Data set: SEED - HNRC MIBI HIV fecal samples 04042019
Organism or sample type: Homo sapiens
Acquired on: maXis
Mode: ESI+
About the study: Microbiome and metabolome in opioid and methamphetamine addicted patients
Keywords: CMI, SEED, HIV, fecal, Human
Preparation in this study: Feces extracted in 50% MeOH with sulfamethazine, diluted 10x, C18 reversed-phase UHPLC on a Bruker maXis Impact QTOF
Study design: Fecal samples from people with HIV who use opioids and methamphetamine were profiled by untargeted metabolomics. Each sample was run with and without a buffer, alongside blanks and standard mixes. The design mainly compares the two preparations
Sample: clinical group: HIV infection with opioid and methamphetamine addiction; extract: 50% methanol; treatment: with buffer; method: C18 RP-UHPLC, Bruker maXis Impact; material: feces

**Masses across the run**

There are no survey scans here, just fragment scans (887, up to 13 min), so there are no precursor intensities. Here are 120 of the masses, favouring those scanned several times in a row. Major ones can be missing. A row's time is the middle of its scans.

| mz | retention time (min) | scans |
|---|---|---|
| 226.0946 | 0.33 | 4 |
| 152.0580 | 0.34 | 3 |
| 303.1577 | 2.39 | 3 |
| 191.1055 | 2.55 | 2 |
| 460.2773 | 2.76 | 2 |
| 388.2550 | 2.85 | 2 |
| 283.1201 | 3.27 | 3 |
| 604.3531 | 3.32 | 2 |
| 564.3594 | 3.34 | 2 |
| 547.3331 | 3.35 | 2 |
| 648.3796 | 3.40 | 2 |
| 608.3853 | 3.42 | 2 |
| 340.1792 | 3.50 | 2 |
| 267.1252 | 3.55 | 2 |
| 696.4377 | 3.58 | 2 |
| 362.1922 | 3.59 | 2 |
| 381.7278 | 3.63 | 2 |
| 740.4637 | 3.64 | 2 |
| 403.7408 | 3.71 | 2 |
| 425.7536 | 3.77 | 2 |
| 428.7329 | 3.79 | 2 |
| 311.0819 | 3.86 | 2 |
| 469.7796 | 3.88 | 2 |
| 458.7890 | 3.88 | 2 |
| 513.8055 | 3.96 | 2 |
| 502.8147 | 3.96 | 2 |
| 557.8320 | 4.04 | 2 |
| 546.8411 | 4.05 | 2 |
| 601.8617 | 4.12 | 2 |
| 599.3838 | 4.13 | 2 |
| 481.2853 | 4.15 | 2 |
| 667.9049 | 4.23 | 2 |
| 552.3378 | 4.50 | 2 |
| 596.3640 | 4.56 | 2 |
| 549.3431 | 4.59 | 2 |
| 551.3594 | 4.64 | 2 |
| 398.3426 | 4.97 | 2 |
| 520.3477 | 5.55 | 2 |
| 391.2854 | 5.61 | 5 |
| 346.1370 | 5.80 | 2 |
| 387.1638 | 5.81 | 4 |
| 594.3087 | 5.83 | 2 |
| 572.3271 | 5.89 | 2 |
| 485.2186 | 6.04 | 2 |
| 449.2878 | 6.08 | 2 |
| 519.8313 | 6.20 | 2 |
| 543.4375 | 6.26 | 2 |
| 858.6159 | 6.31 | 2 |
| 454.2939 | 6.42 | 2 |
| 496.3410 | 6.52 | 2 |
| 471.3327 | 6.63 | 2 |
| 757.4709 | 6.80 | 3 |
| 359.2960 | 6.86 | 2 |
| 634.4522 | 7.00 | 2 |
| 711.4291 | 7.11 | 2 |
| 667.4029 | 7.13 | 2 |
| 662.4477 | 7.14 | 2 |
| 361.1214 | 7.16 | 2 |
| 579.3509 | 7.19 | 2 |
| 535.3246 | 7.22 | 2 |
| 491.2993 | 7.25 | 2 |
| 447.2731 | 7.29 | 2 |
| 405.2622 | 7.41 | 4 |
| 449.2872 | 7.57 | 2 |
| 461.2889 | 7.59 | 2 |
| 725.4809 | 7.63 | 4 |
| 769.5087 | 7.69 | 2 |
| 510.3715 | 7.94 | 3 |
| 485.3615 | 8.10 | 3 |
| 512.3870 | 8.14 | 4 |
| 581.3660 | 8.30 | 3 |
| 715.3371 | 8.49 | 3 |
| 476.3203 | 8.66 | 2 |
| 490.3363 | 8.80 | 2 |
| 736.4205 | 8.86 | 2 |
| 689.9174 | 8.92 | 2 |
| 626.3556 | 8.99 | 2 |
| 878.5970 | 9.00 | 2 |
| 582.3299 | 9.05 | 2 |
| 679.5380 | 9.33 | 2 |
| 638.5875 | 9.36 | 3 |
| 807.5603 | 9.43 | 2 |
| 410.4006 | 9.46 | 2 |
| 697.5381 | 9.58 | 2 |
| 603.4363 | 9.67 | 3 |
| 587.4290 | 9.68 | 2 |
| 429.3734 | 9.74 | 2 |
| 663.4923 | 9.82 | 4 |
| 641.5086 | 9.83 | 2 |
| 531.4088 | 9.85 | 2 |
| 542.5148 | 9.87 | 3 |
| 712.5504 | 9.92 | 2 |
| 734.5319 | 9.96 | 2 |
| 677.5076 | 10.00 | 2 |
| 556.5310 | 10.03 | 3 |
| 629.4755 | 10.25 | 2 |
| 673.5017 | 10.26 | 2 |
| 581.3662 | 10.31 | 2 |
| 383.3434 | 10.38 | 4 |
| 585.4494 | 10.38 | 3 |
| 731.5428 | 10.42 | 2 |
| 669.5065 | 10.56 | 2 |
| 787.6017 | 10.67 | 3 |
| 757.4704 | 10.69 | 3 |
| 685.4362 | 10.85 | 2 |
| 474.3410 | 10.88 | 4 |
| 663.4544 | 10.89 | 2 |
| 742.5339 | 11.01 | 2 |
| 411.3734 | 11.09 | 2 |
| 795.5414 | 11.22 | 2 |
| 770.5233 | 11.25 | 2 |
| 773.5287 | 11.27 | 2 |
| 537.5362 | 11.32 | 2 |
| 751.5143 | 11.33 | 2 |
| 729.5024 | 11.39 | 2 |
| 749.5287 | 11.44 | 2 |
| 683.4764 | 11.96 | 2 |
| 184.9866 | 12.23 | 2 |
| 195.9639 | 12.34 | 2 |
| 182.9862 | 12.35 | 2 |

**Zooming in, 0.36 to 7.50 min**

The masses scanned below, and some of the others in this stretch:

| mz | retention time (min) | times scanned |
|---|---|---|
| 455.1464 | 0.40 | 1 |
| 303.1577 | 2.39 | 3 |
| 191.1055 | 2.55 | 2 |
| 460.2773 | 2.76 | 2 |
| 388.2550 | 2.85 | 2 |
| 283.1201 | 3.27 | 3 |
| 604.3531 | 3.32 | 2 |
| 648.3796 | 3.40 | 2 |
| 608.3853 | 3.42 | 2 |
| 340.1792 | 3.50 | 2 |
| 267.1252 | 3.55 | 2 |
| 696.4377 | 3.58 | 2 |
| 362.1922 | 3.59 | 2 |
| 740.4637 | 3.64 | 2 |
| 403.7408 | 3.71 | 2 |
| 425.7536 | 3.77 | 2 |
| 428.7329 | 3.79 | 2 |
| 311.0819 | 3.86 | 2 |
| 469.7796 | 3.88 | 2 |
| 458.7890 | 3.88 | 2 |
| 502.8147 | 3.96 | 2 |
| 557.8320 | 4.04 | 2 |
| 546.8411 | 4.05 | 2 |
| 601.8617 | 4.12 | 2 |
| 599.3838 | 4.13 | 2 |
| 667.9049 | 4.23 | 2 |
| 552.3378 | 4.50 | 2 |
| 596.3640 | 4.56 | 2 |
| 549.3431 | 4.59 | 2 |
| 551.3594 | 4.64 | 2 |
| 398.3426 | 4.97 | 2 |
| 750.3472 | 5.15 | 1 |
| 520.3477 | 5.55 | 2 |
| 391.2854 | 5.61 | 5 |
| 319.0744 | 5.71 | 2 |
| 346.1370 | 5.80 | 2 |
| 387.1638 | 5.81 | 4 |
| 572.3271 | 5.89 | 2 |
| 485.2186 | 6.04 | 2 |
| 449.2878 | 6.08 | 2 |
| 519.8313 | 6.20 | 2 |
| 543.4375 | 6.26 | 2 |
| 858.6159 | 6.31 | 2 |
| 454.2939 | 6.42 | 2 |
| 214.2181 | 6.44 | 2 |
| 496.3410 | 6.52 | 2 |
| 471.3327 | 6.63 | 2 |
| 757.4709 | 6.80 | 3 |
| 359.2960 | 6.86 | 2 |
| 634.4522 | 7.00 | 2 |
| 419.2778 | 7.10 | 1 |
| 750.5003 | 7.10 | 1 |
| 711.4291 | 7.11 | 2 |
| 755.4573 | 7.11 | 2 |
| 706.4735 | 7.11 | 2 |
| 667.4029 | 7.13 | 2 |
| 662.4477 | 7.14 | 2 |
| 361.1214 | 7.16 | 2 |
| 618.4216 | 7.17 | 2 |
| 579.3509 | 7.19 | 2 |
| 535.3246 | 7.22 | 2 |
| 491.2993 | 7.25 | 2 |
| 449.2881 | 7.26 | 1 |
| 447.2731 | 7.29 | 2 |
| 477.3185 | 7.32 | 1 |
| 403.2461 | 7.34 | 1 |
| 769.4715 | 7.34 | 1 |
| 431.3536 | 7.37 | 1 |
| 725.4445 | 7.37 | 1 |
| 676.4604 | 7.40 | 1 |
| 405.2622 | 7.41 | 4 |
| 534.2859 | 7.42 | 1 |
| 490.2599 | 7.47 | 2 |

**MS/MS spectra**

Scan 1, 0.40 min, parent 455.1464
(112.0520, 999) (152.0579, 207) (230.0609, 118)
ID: Tentative formulas, best first: C24H27N2O3S2+ 0.19. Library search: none.

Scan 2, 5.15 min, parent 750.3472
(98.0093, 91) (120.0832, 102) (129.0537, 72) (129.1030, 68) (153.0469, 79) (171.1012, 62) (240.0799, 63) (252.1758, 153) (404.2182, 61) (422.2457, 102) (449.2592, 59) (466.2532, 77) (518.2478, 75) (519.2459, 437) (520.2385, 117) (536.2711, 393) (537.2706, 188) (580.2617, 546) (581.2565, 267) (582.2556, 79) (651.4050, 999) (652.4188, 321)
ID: C38H52N7O5S2+; most likely C38H51N7O5S2 as [M+H]+. No structure assigned. (p = 0.90). Class: Carboxylic acids and derivatives. This scan alone may not settle the call.
Possible structures for C38H51N7O5S2 [M+H]+ (probability):
- 38% CC(C)c1nc(CN(C)C(=O)NC(CCNCCO)C(=O)NC(CCC(Cc2ccccc2)NC(=O)OCc2cncs2)Cc2ccccc2)cs1
- 62% something else
Annotated peaks:
- 129.1030 = C6H13N2O+

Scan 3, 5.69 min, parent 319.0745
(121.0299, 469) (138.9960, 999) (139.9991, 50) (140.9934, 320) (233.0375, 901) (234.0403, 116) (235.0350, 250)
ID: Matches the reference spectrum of Fenofibric acid. Formula C17H15ClO4, ion [M+H]+, structure CC(C)(Oc1ccc(C(=O)c2ccc(Cl)cc2)cc1)C(=O)O. Belongs to Benzene and substituted derivatives.
Annotated peaks:
- 121.0299 = C7H5O2+
- 138.9960 = C7H4ClO+
- 233.0375 = C13H10ClO2+ (loss of C4H6O2)

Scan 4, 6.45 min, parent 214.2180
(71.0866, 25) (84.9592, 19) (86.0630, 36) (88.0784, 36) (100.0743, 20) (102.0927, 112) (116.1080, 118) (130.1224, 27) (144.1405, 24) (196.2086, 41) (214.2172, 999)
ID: C13H28NO+; most likely C13H27NO as [M+H]+. No structure assigned. (p = 0.97). Class: Fatty Acyls.
Possible structures for C13H27NO [M+H]+ (probability):
- 13% N-methyldodecanamide, CCCCCCCCCCCC(=O)NC
- 6% Tridecanamide, CCCCCCCCCCCCC(N)=O
- 81% something else
Annotated peaks:
- 71.0866 = C5H11+
- 102.0927 = C5H12NO+
- 116.1080 = C6H14NO+ (loss of C7H14)
- 130.1224 = C7H16NO+ (loss of C6H12)
- 144.1405 = C8H18NO+ (loss of C5H10)
- 196.2086 = C13H26N+ (loss of H2O)
- 214.2172 = precursor

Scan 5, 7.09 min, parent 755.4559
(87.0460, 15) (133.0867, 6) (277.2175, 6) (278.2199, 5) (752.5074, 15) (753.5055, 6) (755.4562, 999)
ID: C38H68NaO13+; most likely C38H68O13 as [M+Na]+. No structure assigned. This ion alone may not settle the call. (p = 0.88).
Annotated peaks:
- 87.0460 = C4H7O2+
- 133.0867 = C6H13O3+
- 755.4562 = precursor

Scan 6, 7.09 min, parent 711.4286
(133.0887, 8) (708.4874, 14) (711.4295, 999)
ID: Ion formula C36H64NaO12+; adduct and structure open. This ion alone may not settle the call.

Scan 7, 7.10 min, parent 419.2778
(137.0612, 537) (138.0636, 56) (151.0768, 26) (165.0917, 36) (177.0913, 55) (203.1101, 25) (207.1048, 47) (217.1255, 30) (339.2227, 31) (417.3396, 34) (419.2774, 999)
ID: C23H40NaO5+; most likely C23H40O5 as [M+Na]+. No structure assigned. This ion alone may not settle the call. (p = 0.80).
Annotated peaks:
- 137.0612 = C8H9O2+
- 151.0768 = C9H11O2+
- 165.0917 = C10H13O2+
- 207.1048 = C12H15O3+
- 217.1255 = C14H17O2+
- 419.2774 = precursor

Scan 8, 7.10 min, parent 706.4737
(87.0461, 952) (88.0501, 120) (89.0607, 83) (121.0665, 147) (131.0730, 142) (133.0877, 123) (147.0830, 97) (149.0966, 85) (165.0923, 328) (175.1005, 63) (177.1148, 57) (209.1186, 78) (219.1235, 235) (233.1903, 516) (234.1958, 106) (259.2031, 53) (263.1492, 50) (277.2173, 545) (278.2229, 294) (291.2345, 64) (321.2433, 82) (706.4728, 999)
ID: C36H68NO12+; most likely C36H64O12 as [M+NH4]+. No structure assigned. (p = 0.98).
Possible structures for C36H64O12 [M+NH4]+ (probability):
- 20% CCCCCCCCc1ccc(OCCOCCOCCOCCOCCOCCOCCOCCOCCOCCOC(C)=O)cc1
- 13% CC(=O)OCCOCCOCCOCCOCCOCCOCCOCCOCCOCCOc1ccc(C(C)(C)CC(C)(C)C)cc1 (in silico)
- 67% something else
Annotated peaks:
- 89.0607 = C4H9O2+
- 121.0665 = C8H9O+
- 133.0877 = C6H13O3+
- 149.0966 = C10H13O+
- 165.0923 = C10H13O2+
- 177.1148 = C8H17O4+
- 209.1186 = C12H17O3+
- 219.1235 = C10H19O5+
- 233.1903 = C16H25O+
- 263.1492 = C12H23O6+
- 277.2173 = C18H29O2+
- 291.2345 = C19H31O2+
- 321.2433 = C20H33O3+
- 706.4728 = precursor

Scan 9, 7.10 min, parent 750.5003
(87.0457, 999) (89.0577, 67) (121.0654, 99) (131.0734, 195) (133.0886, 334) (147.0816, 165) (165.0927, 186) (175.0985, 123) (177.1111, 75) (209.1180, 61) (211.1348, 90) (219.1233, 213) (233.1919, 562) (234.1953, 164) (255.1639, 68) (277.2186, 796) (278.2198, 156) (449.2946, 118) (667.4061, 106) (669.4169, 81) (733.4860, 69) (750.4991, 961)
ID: Appears at about the same time as scan 5, and the two masses fit one molecule, C38H68O13, as [M+Na]+ there and [M+NH4]+ here. The ion is then C38H72NO13+.
Annotated peaks:
- 87.0457 = C4H7O2+
- 121.0654 = C8H9O+
- 147.0816 = C10H11O+
- 165.0927 = C10H13O2+
- 175.0985 = C8H15O4+
- 209.1180 = C12H17O3+
- 211.1348 = C12H19O3+
- 219.1233 = C10H19O5+
- 233.1919 = C16H25O+
- 277.2186 = C18H29O2+
- 750.4991 = precursor

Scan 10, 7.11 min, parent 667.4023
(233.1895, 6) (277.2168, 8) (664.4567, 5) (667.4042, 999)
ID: [M+Na]+ of C34H60O11; a weak lead is CCCCCCCCc1ccc(OCCOCCOCCOCCOCCOCCOCCOCCOCCOC(C)=O)cc1 or something close to it. This ion alone may not settle the call. (p = 0.51).
Annotated peaks:
- 233.1895 = C14H26NaO+
- 667.4042 = precursor

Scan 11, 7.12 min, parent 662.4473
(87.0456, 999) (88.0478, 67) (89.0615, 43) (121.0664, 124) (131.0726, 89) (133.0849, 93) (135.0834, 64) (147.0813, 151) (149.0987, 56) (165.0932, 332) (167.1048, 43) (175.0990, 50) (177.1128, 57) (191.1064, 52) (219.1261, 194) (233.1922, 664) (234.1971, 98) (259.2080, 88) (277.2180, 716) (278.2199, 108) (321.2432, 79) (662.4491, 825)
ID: Elutes with scan 10, and the two masses fit one molecule, C34H60O11, as [M+Na]+ there and [M+NH4]+ here. [M+NH4]+ of C34H60O11; a weak lead is CCCCCCCCc1ccc(OCCOCCOCCOCCOCCOCCOCCOCCOCCOC(C)=O)cc1 or something close to it. (p = 0.52).
Possible structures for C34H60O11 [M+NH4]+ (probability):
- 22% CCCCCCCCc1ccc(OCCOCCOCCOCCOCCOCCOCCOCCOCCOC(C)=O)cc1
- 6% CC(=O)OCCOCCOCCOCCOCCOCCOCCOCCOCCOc1ccc(C(C)(C)CC(C)(C)C)cc1 (in silico)
- 72% something else
Annotated peaks:
- 87.0456 = C4H7O2+
- 89.0615 = C4H9O2+
- 121.0664 = C8H9O+
- 147.0813 = C10H11O+
- 165.0932 = C10H13O2+
- 175.0990 = C8H15O4+
- 177.1128 = C8H17O4+
- 219.1261 = C10H19O5+
- 233.1922 = C16H25O+
- 259.2080 = C18H27O+
- 277.2180 = C18H29O2+
- 321.2432 = C20H33O3+
- 662.4491 = precursor

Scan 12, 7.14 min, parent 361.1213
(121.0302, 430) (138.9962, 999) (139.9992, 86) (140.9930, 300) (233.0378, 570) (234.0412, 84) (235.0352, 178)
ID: Likely Fenofibrate, CC(C)OC(=O)C(C)(C)Oc1ccc(C(=O)c2ccc(Cl)cc2)cc1 (C20H21ClO4, [M+H]+). (p = 0.86). Class: Benzene and substituted derivatives.
Possible structures for C20H21ClO4 [M+H]+ (probability):
- 86% Fenofibrate, CC(C)OC(=O)C(C)(C)Oc1ccc(C(=O)c2ccc(Cl)cc2)cc1
- 6% propyl 2-[4-(4-chlorobenzoyl)phenoxy]-2-methylpropanoate, CCCOC(=O)C(C)(C)Oc1ccc(C(=O)c2ccc(Cl)cc2)cc1
- 8% something else
Annotated peaks:
- 121.0302 = C7H5O2+
- 138.9962 = C7H4ClO+
- 233.0378 = C13H10ClO2+

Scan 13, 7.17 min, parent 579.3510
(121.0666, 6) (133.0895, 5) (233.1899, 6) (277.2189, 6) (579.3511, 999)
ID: C30H52NaO9+; most likely C30H52O9 as [M+Na]+. No structure assigned. This ion alone may not settle the call. (p = 0.92).
Annotated peaks:
- 121.0666 = C8H9O+
- 233.1899 = C14H26NaO+
- 277.2189 = C18H29O2+
- 579.3511 = precursor

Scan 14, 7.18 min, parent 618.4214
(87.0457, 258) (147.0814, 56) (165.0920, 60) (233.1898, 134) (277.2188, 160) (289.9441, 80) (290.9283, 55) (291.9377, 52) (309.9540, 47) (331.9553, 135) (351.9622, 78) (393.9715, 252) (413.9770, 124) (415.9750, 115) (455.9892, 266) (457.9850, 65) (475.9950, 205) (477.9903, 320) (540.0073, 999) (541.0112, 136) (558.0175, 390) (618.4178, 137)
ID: Ion formula C32H60NO10+; adduct and structure open. Some main peaks are unassigned, so the spectrum may be mixed.

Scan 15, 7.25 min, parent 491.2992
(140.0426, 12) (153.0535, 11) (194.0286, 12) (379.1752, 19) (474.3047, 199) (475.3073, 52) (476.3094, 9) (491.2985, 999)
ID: Best ion formula, uncertain: C26H44NaO7+. This scan alone may not settle the call.

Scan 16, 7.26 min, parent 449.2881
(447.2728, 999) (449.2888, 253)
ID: Best ion formula, uncertain: C24H42NaO6+. This ion alone may not settle the call.

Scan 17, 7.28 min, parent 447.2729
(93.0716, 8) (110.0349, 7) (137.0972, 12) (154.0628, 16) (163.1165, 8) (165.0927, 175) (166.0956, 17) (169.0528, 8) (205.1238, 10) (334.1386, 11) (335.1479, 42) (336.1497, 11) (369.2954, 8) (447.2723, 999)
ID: Best ion formula, uncertain: C24H40NaO6+. This scan alone may not settle the call. (p = 0.87).
Annotated peaks:
- 93.0716 = C7H9+
- 137.0972 = C9H13O+
- 165.0927 = C10H13O2+
- 205.1238 = C13H17O2+
- 335.1479 = C16H24NaO6+
- 447.2723 = precursor

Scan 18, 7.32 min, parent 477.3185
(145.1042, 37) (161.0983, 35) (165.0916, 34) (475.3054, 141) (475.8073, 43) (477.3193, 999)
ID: Best ion formula, uncertain: C26H46NaO6+. This ion alone may not settle the call.

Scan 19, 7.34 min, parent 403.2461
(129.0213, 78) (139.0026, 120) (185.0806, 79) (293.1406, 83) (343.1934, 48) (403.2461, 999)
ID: Best ion formula, uncertain: C22H36NaO5+. This scan alone may not settle the call. (p = 0.85).
Annotated peaks:
- 185.0806 = C7H14NaO4+
- 343.1934 = C19H28NaO4+ (loss of C3H8O)
- 403.2461 = precursor

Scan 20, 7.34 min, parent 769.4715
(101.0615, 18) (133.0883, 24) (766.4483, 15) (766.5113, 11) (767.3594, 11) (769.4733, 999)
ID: Ion formula C39H70NaO13+; adduct and structure open. This ion alone may not settle the call.

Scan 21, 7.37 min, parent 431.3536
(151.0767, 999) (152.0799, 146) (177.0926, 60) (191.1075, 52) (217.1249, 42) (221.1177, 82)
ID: C28H47O3+; most likely C28H46O3 as [M+H]+. No structure assigned. (p = 0.84). Class: Prenol lipids.
Possible structures for C28H46O3 [M+H]+ (probability):
- 8% Cc1c(O)cc2c(c1C)OC(C)(C(=O)CCC(C)CCCC(C)CCCC(C)C)CC2 (in silico)
- 4% Cc1c(O)cc2c(c1C)OC(C)(CCCC(C)CCCC(C)CCCC(C)C)CC2=O
- 88% something else
Annotated peaks:
- 151.0767 = C9H11O2+
- 177.0926 = C11H13O2+
- 191.1075 = C12H15O2+
- 217.1249 = C14H17O2+
- 221.1177 = C13H17O3+

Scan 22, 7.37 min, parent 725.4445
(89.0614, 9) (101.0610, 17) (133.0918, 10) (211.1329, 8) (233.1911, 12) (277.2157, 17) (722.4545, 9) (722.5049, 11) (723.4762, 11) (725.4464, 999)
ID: C37H66NaO12+; most likely C37H66O12 as [M+Na]+. No structure assigned. This ion alone may not settle the call. (p = 0.92).
Annotated peaks:
- 89.0614 = C4H9O2+
- 101.0610 = C5H9O2+
- 277.2157 = C16H30NaO2+
- 725.4464 = precursor

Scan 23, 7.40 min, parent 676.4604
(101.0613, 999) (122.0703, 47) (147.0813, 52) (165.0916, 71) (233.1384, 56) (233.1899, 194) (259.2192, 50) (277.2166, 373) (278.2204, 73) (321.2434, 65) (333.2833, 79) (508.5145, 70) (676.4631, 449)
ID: C35H66NO11+; most likely C35H62O11 as [M+NH4]+. No structure assigned. This scan alone may not settle the call. (p = 0.86).
Annotated peaks:
- 101.0613 = C5H9O2+
- 147.0813 = C10H11O+
- 165.0916 = C10H13O2+
- 233.1384 = C11H21O5+
- 277.2166 = C18H29O2+
- 321.2434 = C20H33O3+
- 333.2833 = C22H37O2+
- 676.4631 = precursor

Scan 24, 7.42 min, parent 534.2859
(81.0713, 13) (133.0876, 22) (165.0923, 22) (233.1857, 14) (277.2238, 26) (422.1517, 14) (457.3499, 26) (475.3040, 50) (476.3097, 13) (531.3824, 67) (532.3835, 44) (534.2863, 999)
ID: Best ion formula, uncertain: C27H45NNaO6S+. This scan alone may not settle the call.

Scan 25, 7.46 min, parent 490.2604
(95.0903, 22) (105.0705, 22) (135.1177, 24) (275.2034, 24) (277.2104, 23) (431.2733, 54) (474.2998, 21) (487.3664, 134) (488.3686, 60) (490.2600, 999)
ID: Best ion formula, uncertain: C25H41NNaO5S+. This ion alone may not settle the call.

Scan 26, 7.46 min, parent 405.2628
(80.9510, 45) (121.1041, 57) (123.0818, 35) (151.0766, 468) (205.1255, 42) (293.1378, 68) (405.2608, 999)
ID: Best ion formula, uncertain: C22H38NaO5+. This scan alone may not settle the call. (p = 0.72).
Possible structures for C22H38O5 [M+Na]+ (probability):
- 17% misoprostol, CCCCC(C)(O)CC=CC1C(O)CC(=O)C1CCCCCCC(=O)OC
- 3% 4-(12-hydroxyoctadec-9-enoxy)-4-oxobut-2-enoic acid, CCCCCCC(O)CC=CCCCCCCCCOC(=O)C=CC(=O)O
- 80% something else
Annotated peaks:
- 123.0818 = C8H11O+
- 151.0766 = C9H11O2+
- 205.1255 = C13H17O2+
- 293.1378 = C14H22NaO5+
- 405.2608 = precursor

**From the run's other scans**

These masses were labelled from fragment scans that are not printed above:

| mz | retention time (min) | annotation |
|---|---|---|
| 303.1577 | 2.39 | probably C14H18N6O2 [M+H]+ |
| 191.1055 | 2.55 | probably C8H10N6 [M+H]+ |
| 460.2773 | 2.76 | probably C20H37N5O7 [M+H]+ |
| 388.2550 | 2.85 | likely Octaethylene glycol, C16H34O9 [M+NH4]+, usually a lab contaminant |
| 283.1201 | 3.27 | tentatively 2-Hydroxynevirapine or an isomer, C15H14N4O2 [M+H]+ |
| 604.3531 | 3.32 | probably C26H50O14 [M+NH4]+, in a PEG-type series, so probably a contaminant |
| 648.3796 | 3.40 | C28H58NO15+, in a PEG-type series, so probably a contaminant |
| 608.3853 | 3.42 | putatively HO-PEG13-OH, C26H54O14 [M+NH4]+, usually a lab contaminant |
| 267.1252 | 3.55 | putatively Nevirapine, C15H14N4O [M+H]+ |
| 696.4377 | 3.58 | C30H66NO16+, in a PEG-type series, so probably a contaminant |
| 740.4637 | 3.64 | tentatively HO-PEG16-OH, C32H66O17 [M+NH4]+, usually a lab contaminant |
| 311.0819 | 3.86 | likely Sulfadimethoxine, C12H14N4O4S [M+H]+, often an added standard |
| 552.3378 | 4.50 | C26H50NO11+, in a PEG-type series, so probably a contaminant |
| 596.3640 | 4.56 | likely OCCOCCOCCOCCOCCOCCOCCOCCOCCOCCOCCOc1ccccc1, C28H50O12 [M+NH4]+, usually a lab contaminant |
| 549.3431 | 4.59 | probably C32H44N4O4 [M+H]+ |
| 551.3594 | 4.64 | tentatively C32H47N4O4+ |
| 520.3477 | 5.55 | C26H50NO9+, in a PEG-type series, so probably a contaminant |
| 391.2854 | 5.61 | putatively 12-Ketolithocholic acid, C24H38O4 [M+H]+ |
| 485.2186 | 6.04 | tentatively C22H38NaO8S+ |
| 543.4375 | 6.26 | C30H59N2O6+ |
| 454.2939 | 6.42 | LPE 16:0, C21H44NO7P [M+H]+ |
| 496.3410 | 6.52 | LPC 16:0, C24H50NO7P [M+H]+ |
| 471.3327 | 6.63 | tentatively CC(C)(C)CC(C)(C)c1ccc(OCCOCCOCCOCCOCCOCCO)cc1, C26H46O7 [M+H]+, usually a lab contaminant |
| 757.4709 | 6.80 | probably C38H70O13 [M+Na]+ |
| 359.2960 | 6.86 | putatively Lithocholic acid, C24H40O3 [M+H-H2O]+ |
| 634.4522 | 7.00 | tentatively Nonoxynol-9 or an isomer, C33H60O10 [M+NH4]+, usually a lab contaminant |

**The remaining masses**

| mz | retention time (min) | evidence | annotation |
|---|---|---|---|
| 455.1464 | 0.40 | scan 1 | unassigned |
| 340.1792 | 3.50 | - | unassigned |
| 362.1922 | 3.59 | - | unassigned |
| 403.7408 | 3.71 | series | likely an ethoxylated polymer, in a series 44.026 Da apart in neutral mass |
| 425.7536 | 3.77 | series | likely an ethoxylated polymer, in a series 44.026 Da apart in neutral mass |
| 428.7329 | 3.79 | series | likely an ethoxylated polymer, in a series 44.026 Da apart in neutral mass |
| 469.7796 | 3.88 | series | likely an ethoxylated polymer, in a series 44.026 Da apart in neutral mass |
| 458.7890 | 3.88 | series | likely an ethoxylated polymer, in a series 44.026 Da apart in neutral mass |
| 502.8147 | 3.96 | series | likely an ethoxylated polymer, in a series 44.026 Da apart in neutral mass |
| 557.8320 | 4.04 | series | likely an ethoxylated polymer, in a series 44.026 Da apart in neutral mass |
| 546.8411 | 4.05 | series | likely an ethoxylated polymer, in a series 44.026 Da apart in neutral mass |
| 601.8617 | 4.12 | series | likely an ethoxylated polymer, in a series 44.026 Da apart in neutral mass |
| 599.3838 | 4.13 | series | likely an ethoxylated polymer, in a series 44.026 Da apart in neutral mass |
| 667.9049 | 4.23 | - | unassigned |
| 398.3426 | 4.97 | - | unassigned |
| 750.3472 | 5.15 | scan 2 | probably C38H51N7O5S2 [M+H]+ |
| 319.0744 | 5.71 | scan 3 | putatively Fenofibric acid, C17H15ClO4 [M+H]+ |
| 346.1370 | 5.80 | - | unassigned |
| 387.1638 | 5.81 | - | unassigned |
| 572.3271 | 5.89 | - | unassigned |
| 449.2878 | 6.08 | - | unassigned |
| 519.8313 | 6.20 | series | likely an ethoxylated polymer, in a series 44.026 Da apart in neutral mass |
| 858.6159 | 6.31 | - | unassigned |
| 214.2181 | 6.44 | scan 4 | probably C13H27NO [M+H]+ |
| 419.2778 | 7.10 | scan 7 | probably C23H40O5 [M+Na]+ |
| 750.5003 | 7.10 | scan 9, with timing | probably [M+NH4]+ of the molecule that gives 755.4573 (C38H68O13) |
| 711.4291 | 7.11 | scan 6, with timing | probably [M+Na]+ of the molecule that gives 706.4735 (C36H64O12), in a PEG-type series, so probably a contaminant |
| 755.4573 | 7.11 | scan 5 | probably C38H68O13 [M+Na]+ |
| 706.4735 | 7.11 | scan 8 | probably C36H64O12 [M+NH4]+, in a PEG-type series, so probably a contaminant |
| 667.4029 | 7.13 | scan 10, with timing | probably [M+Na]+ of the molecule that gives 662.4477 (C34H60O11), usually a lab contaminant |
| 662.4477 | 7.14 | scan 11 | tentatively CCCCCCCCc1ccc(OCCOCCOCCOCCOCCOCCOCCOCCOCCOC(C)=O)cc1 or an isomer, C34H60O11 [M+NH4]+, usually a lab contaminant |
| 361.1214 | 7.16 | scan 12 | likely Fenofibrate, C20H21ClO4 [M+H]+ |
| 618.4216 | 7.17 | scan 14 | probably C32H60NO10+ (the spectrum may be mixed), in a PEG-type series, so probably a contaminant |
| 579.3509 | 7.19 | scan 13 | probably C30H52O9 [M+Na]+, in a PEG-type series, so probably a contaminant |
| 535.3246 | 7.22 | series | likely an ethoxylated polymer, in a series 44.026 Da apart in neutral mass |
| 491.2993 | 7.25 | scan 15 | tentatively C26H44NaO7+, in a PEG-type series, so probably a contaminant |
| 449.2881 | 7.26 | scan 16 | tentatively C24H42NaO6+, in a PEG-type series, so probably a contaminant |
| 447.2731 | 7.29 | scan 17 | tentatively C24H40NaO6+, in a PEG-type series, so probably a contaminant |
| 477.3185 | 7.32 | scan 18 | tentatively C26H46NaO6+ |
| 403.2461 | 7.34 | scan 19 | tentatively C22H36NaO5+, in a PEG-type series, so probably a contaminant |
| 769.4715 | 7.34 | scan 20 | probably C39H70NaO13+ |
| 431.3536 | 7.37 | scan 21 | probably C28H46O3 [M+H]+ |
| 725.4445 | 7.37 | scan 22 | probably C37H66O12 [M+Na]+ |
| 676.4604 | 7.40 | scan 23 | probably C35H62O11 [M+NH4]+ |
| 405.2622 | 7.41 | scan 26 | tentatively C22H38NaO5+, in a PEG-type series, so probably a contaminant |
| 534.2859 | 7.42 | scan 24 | tentatively C27H45NNaO6S+ |
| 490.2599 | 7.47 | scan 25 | tentatively C25H41NNaO5S+ |

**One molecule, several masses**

- At 7.11 min, 2 masses probably come from one molecule, C38H68O13: 755.4573 [M+Na]+ and 750.5003 [M+NH4]+.
- At 7.11 min, 2 masses probably come from one molecule, C36H64O12, in a PEG-type series, so probably a contaminant: 706.4735 [M+NH4]+ and 711.4291 [M+Na]+.
- At 7.14 min, 2 masses probably come from one molecule, tentatively CCCCCCCCc1ccc(OCCOCCOCCOCCOCCOCCOCCOCCOCCOC(C)=O)cc1 or an isomer (C34H60O11), usually a lab contaminant: 662.4477 [M+NH4]+ and 667.4029 [M+Na]+.